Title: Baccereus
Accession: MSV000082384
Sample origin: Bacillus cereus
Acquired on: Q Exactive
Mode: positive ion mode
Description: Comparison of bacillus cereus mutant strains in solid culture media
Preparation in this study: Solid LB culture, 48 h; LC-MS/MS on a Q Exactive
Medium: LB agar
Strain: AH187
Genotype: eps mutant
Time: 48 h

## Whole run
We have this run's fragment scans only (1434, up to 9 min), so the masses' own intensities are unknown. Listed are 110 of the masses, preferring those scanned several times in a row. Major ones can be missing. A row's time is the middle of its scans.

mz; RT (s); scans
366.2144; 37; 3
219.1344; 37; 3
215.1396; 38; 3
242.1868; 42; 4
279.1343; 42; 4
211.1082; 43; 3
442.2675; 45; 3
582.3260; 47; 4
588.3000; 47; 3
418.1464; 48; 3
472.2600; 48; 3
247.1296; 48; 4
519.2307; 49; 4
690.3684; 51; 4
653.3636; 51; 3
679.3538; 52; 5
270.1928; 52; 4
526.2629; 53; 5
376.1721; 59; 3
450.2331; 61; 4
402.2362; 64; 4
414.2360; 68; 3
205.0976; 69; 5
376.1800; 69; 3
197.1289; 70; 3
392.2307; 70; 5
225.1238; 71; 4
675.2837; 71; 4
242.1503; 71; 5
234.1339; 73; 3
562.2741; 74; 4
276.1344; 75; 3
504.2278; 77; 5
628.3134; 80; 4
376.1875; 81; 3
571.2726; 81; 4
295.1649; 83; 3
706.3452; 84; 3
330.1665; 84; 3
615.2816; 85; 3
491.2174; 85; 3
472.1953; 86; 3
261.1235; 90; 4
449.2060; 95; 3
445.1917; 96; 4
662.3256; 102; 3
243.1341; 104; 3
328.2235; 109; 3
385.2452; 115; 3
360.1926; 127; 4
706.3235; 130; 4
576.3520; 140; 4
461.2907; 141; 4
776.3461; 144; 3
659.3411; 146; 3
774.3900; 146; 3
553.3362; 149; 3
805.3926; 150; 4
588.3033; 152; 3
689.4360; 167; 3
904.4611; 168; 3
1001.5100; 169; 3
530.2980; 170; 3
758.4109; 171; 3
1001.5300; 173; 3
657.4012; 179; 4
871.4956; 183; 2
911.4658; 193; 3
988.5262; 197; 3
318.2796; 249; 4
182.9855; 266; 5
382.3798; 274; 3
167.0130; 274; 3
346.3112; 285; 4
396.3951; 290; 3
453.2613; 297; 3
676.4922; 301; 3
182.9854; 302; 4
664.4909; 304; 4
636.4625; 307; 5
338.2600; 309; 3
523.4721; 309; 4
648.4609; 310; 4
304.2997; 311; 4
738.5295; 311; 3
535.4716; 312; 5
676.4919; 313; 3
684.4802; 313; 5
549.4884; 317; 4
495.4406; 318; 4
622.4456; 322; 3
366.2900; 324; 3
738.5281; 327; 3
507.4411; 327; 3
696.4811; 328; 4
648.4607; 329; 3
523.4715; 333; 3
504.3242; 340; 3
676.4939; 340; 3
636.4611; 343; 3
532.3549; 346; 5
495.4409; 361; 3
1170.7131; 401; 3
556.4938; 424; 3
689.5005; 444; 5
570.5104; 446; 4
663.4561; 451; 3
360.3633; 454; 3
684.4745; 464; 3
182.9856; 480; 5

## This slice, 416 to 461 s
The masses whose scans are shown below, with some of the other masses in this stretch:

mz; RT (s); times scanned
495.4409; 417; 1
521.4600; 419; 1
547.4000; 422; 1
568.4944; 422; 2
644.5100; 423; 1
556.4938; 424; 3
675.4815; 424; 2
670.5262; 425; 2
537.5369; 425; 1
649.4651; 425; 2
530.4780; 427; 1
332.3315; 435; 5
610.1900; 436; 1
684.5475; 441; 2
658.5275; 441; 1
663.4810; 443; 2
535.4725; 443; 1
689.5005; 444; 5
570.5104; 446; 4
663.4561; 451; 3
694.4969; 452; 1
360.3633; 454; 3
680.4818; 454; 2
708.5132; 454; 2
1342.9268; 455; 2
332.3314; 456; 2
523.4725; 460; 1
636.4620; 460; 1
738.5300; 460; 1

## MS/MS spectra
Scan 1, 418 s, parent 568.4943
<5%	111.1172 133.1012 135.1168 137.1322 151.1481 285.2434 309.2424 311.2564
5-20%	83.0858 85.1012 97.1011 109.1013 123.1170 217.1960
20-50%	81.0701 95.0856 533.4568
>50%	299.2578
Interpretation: diacylglycerol; DG 15:0_16:2; C34H62O5; [M+NH4]+.
Assigned peaks:
- 533.4568 C34H61O4+ loss of H2O + NH3
- 299.2578 C18H35O3+
- 217.1960 C16H25+
- 135.1168 C10H15+
- 123.1170 C9H15+
- 111.1172 C8H15+
- 109.1013 C8H13+
- 97.1011 C7H13+
- 95.0856 C7H11+
- 85.1012 C6H13+
- 83.0858 C6H11+
- 81.0701 C6H9+

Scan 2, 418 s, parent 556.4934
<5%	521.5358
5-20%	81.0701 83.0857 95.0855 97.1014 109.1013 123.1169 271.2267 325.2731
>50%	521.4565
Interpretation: Ion C33H66NO5+, likely [M+NH4]+ of C33H62O5; structure open. (p = 1.00).
Assigned peaks:
- 521.4565 C33H61O4+ loss of H2O + NH3
- 325.2731 C20H37O3+
- 271.2267 C16H31O3+
- 123.1169 C9H15+
- 109.1013 C8H13+
- 97.1014 C7H13+
- 95.0855 C7H11+
- 83.0857 C6H11+
- 81.0701 C6H9+

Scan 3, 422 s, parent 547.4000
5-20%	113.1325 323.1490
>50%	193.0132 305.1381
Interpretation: Ion C33H55O6+, likely [M+H]+ of C33H54O6; structure open. (p = 0.99). Likely class: Benzene and substituted derivatives.
Assigned peaks:
- 323.1490 C17H23O6+
- 305.1381 C17H21O5+
- 193.0132 C9H5O5+
- 113.1325 C8H17+

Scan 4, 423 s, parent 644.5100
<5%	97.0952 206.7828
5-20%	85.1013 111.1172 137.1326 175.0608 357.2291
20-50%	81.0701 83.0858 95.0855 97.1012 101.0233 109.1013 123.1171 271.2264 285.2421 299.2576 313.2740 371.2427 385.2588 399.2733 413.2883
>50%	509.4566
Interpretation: Ion C36H70NO8+, likely [M+NH4]+ of C36H66O8; structure open. (p = 1.00).
Assigned peaks:
- 509.4566 C32H61O4+
- 413.2883 C23H41O6+
- 399.2733 C22H39O6+
- 385.2588 C21H37O6+
- 371.2427 C20H35O6+
- 357.2291 C19H33O6+
- 313.2740 C19H37O3+
- 299.2576 C18H35O3+
- 285.2421 C17H33O3+
- 271.2264 C16H31O3+
- 175.0608 C7H11O5+
- 137.1326 C10H17+
- 123.1171 C9H15+
- 111.1172 C8H15+
- 109.1013 C8H13+
- 101.0233 C4H5O3+
- 97.1012 C7H13+
- 95.0855 C7H11+
- 85.1013 C6H13+
- 83.0858 C6H11+
- 81.0701 C6H9+

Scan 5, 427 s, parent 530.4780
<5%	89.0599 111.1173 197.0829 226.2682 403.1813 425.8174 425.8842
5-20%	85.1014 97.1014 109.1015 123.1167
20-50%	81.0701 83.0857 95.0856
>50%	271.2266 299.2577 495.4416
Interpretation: Lipid: DG 13:0_15:0 (C31H60O5, [M+NH4]+). Branching and the place of the chain on the backbone are not determined.
Assigned peaks:
- 495.4416 C31H59O4+ loss of H2O + NH3
- 299.2577 C18H35O3+
- 271.2266 C16H31O3+
- 123.1167 C9H15+
- 111.1173 C8H15+
- 109.1015 C8H13+
- 97.1014 C7H13+
- 95.0856 C7H11+
- 85.1014 C6H13+
- 83.0857 C6H11+
- 81.0701 C6H9+

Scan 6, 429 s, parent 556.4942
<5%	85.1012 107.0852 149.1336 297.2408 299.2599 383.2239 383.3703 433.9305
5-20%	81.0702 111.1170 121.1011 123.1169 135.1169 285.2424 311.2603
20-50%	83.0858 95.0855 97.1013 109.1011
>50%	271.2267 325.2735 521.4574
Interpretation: The fragments point to diacylglycerol: DG 13:0_17:1, C33H62O5, [M+NH4]+.
Assigned peaks:
- 521.4574 C33H61O4+ loss of H2O + NH3
- 325.2735 C20H37O3+
- 285.2424 C17H33O3+
- 271.2267 C16H31O3+
- 135.1169 C10H15+
- 123.1169 C9H15+
- 121.1011 C9H13+
- 111.1170 C8H15+
- 109.1011 C8H13+
- 97.1013 C7H13+
- 95.0855 C7H11+
- 83.0858 C6H11+
- 81.0702 C6H9+

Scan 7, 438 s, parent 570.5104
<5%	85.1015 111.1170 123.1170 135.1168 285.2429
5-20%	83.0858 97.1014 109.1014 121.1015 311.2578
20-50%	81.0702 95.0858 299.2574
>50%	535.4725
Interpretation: Fragments are those of a diacylglycerol. Mass fits DG 15:0_16:1, C34H64O5, as [M+NH4]+.
Assigned peaks:
- 535.4725 C34H63O4+ loss of H2O + NH3
- 311.2578 C19H35O3+
- 299.2574 C18H35O3+
- 123.1170 C9H15+
- 121.1015 C9H13+
- 111.1170 C8H15+
- 109.1014 C8H13+
- 97.1014 C7H13+
- 95.0858 C7H11+
- 85.1015 C6H13+
- 83.0858 C6H11+
- 81.0702 C6H9+

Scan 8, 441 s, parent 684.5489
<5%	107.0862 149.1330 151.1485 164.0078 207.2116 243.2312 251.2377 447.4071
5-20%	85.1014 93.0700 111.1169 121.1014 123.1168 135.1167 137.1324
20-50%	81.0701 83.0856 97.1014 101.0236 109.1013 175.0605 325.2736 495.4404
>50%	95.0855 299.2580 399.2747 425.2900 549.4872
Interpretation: Fragments with one fitting formula: 137.1324 C10H17+, 135.1167 C10H15+, 123.1168 C9H15+, 121.1014 C9H13+, 111.1169 C8H15+, 109.1013 C8H13+, 101.0236 C4H5O3+, 97.1014 C7H13+, 95.0855 C7H11+, 93.0700 C7H9+, 85.1014 C6H13+, 83.0856 C6H11+, 81.0701 C6H9+.

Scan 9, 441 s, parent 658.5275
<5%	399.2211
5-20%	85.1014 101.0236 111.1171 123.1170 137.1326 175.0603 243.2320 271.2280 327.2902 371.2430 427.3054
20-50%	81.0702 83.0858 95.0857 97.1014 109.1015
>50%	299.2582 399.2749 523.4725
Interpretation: Ion C37H72NO8+, likely [M+NH4]+ of C37H68O8; structure open. (p = 1.00).
Assigned peaks:
- 523.4725 C33H63O4+
- 427.3054 C24H43O6+
- 399.2749 C22H39O6+
- 371.2430 C20H35O6+
- 327.2902 C20H39O3+
- 299.2582 C18H35O3+
- 271.2280 C16H31O3+
- 243.2320 C15H31O2+
- 175.0603 C7H11O5+
- 137.1326 C10H17+
- 123.1170 C9H15+
- 111.1171 C8H15+
- 109.1015 C8H13+
- 101.0236 C4H5O3+
- 97.1014 C7H13+
- 95.0857 C7H11+
- 85.1014 C6H13+
- 83.0858 C6H11+
- 81.0702 C6H9+

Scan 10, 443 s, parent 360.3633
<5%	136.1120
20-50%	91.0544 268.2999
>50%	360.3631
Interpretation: [M]+ of C25H46N; probably Cetalkonium, CCCCCCCCCCCCCCCC[N+](C)(C)Cc1ccccc1 or a near isomer. (p = 0.81).
Assigned peaks:
- 360.3631 C25H46N+ (precursor)
- 268.2999 C18H38N+ loss of C7H8
- 136.1120 C9H14N+
- 91.0544 C7H7+

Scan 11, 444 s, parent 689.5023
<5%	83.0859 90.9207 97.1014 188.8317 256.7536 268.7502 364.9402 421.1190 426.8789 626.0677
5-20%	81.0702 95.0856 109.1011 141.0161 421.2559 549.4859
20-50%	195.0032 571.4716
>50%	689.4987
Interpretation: Fragments with one fitting formula: 109.1011 C8H13+, 97.1014 C7H13+, 95.0856 C7H11+, 83.0859 C6H11+, 81.0702 C6H9+.

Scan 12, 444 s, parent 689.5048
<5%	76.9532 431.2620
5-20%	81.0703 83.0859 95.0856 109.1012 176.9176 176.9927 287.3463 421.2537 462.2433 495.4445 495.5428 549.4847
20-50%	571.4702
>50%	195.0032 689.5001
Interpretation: Fragments with one fitting formula: 109.1012 C8H13+, 95.0856 C7H11+, 83.0859 C6H11+, 81.0703 C6H9+.

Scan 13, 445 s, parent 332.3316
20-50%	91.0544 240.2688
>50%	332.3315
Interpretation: Tentatively Benzyl-dimethyl-tetradecylammonium, CCCCCCCCCCCCCC[N+](C)(C)Cc1ccccc1 or a related isomer (C23H42N, [M]+). (p = 0.66).
Assigned peaks:
- 332.3315 C23H42N+ (precursor)
- 240.2688 C16H34N+ loss of C7H8
- 91.0544 C7H7+

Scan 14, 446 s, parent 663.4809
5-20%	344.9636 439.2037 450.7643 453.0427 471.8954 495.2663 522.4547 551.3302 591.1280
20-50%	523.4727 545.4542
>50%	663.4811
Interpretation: Comes out with scan 9, and together they fit one molecule, C37H68O8, as [M+NH4]+ there and [M+Na]+ here. The ion is then C37H68NaO8+.

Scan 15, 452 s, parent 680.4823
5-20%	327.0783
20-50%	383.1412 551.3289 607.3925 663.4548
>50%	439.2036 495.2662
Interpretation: Likely Tris(2,4-di-tert-butylphenyl)phosphate, CC(C)(C)c1ccc(OP(=O)(Oc2ccc(C(C)(C)C)cc2C(C)(C)C)Oc2ccc(C(C)(C)C)cc2C(C)(C)C)c(C(C)(C)C)c1 (C42H63O4P, [M+NH4]+). (p = 0.84).
Assigned peaks:
- 663.4548 C42H64O4P+ loss of NH3
- 607.3925 C38H56O4P+ loss of C4H11N
- 551.3289 C34H48O4P+
- 495.2662 C30H40O4P+
- 439.2036 C26H32O4P+
- 383.1412 C22H24O4P+
- 327.0783 C18H16O4P+
Candidates for C42H63O4P [M+NH4]+, with the chance of each:
- 0.84 Tris(2,4-di-tert-butylphenyl)phosphate, CC(C)(C)c1ccc(OP(=O)(Oc2ccc(C(C)(C)C)cc2C(C)(C)C)Oc2ccc(C(C)(C)C)cc2C(C)(C)C)c(C(C)(C)C)c1
- 0.16 none of these

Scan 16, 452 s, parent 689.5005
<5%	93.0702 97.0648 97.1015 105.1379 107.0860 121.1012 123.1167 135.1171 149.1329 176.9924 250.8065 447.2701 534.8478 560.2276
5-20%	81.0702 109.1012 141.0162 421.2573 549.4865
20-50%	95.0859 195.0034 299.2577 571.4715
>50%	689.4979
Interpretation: Tentative composition C39H70NaO8+. (p = 0.51).
Assigned peaks:
- 689.4979 C39H70NaO8+ (precursor)
- 447.2701 C24H40NaO6+
- 299.2577 C18H35O3+
- 149.1329 C11H17+
- 141.0162 C4H6NaO4+
- 135.1171 C10H15+
- 123.1167 C9H15+
- 121.1012 C9H13+
- 109.1012 C8H13+
- 107.0860 C8H11+
- 97.1015 C7H13+
- 97.0648 C6H9O+
- 95.0859 C7H11+
- 93.0702 C7H9+
- 81.0702 C6H9+

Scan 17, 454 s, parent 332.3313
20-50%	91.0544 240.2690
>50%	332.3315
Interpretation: Tentatively Benzyl-dimethyl-tetradecylammonium, CCCCCCCCCCCCCC[N+](C)(C)Cc1ccccc1 or a related isomer (C23H42N, [M]+). (p = 0.60).
Assigned peaks:
- 332.3315 C23H42N+ (precursor)
- 240.2690 C16H34N+ loss of C7H8
- 91.0544 C7H7+

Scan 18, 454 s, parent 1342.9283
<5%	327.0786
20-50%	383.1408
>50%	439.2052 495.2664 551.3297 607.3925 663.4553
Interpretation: Comes out with scan 15, and together they fit one molecule, C42H63O4P, as [M+NH4]+ there and [2M+NH4]+ here. So this ion is probably C84H130NO8P2+.

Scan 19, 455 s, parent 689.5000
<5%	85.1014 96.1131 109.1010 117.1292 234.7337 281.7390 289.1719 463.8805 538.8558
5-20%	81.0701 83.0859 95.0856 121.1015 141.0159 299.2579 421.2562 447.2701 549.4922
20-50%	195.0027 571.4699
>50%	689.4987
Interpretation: Tentative composition C39H70NaO8+. (p = 0.51).
Assigned peaks:
- 689.4987 C39H70NaO8+ (precursor)
- 447.2701 C24H40NaO6+
- 421.2562 C22H38NaO6+
- 299.2579 C18H35O3+
- 141.0159 C4H6NaO4+
- 121.1015 C9H13+
- 109.1010 C8H13+
- 95.0856 C7H11+
- 85.1014 C6H13+
- 83.0859 C6H11+
- 81.0701 C6H9+

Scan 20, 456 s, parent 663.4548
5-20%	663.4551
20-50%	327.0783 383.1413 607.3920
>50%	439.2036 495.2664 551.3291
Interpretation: Appears at about the same time as scan 15, and together they fit one molecule, C42H63O4P, as [M+NH4]+ there and [M+H]+ here. [M+H]+ of Tris(2,4-di-tert-butylphenyl)phosphate (C42H63O4P); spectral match. CC(C)(C)c1ccc(OP(=O)(Oc2ccc(C(C)(C)C)cc2C(C)(C)C)Oc2ccc(C(C)(C)C)cc2C(C)(C)C)c(C(C)(C)C)c1.
Assigned peaks:
- 663.4551 C42H64O4P+ (precursor)
- 607.3920 C38H56O4P+ loss of C4H8
- 551.3291 C34H48O4P+
- 495.2664 C30H40O4P+
- 439.2036 C26H32O4P+
- 383.1413 C22H24O4P+

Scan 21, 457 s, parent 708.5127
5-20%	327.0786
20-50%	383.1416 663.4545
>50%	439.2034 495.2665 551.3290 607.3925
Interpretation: Candidate ion formulas, none certain: C44H71NO4P+, score 0.15. Neutral losses: C2H7N to 663.4545.

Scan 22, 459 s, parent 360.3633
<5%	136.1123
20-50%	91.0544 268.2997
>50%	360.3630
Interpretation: [M]+ of C25H46N; probably Cetalkonium, CCCCCCCCCCCCCCCC[N+](C)(C)Cc1ccccc1 or a near isomer. (p = 0.84).
Assigned peaks:
- 360.3630 C25H46N+ (precursor)
- 268.2997 C18H38N+ loss of C7H8
- 136.1123 C9H14N+
- 91.0544 C7H7+
Candidates for C25H46N [M]+, with the chance of each:
- 0.32 Cetalkonium, CCCCCCCCCCCCCCCC[N+](C)(C)Cc1ccccc1
- 0.68 none of these

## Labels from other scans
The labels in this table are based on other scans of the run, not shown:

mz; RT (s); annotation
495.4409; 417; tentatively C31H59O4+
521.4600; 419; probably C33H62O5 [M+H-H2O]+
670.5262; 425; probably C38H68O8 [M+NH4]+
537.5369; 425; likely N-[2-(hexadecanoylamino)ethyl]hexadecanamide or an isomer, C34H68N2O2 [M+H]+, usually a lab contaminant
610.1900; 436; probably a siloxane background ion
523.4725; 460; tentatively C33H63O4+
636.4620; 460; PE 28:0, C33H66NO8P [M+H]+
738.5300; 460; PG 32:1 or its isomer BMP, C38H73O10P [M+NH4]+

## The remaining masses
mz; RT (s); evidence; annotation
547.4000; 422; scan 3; probably C33H54O6 [M+H]+
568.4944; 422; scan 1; DG 15:0_16:2, C34H62O5 [M+NH4]+
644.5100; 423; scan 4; probably C36H66O8 [M+NH4]+
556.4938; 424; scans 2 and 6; DG 13:0_17:1, C33H62O5 [M+NH4]+
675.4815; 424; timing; probably [M+Na]+ of the molecule that gives 670.5262 (C38H68O8)
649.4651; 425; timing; probably [M+Na]+ of the molecule that gives 644.5100 (C36H66O8)
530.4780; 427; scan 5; DG 13:0_15:0, C31H60O5 [M+NH4]+
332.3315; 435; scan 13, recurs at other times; tentatively Benzyl-dimethyl-tetradecylammonium or an isomer, C23H42N [M]+, usually a lab contaminant (perhaps background, or a peak's tail)
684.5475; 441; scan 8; no label
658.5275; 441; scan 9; probably C37H68O8 [M+NH4]+
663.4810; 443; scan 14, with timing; probably [M+Na]+ of the molecule that gives 658.5275 (C37H68O8)
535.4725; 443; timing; probably [M+H-H2O]+ of the molecule that gives 570.5104 (DG 15:0_16:1)
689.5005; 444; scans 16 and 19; tentatively C39H70NaO8+
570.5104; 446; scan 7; DG 15:0_16:1, C34H64O5 [M+NH4]+
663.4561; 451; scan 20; putatively Tris(2,4-di-tert-butylphenyl)phosphate, C42H63O4P [M+H]+, usually a lab contaminant
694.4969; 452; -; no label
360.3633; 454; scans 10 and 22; likely Cetalkonium or an isomer, C25H46N [M]+, usually a lab contaminant
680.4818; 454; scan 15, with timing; probably [M+NH4]+ of the molecule that gives 663.4561 (putatively Tris(2,4-di-tert-butylphenyl)phosphate), usually a lab contaminant
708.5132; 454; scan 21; no label
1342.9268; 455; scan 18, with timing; probably [2M+NH4]+ of the molecule that gives 663.4561 (putatively Tris(2,4-di-tert-butylphenyl)phosphate), usually a lab contaminant
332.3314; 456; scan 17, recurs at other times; tentatively Benzyl-dimethyl-tetradecylammonium or an isomer, C23H42N [M]+, usually a lab contaminant (perhaps background, or a peak's tail)

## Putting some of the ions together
- At 423 s, 2 masses probably come from one molecule, C36H66O8: 644.5100 [M+NH4]+ and 649.4651 [M+Na]+.
- At 425 s, 2 masses probably come from one molecule, C38H68O8: 670.5262 [M+NH4]+ and 675.4815 [M+Na]+.
- At 441 s, 2 masses probably come from one molecule, C37H68O8: 658.5275 [M+NH4]+ and 663.4810 [M+Na]+.
- At 446 s, 2 masses probably come from one molecule, DG 15:0_16:1 (C34H64O5): 570.5104 [M+NH4]+ and 535.4725 [M+H-H2O]+.
- At 451 s, 3 masses probably come from one molecule, putatively Tris(2,4-di-tert-butylphenyl)phosphate (C42H63O4P), usually a lab contaminant: 663.4561 [M+H]+, 680.4818 [M+NH4]+ and 1342.9268 [2M+NH4]+.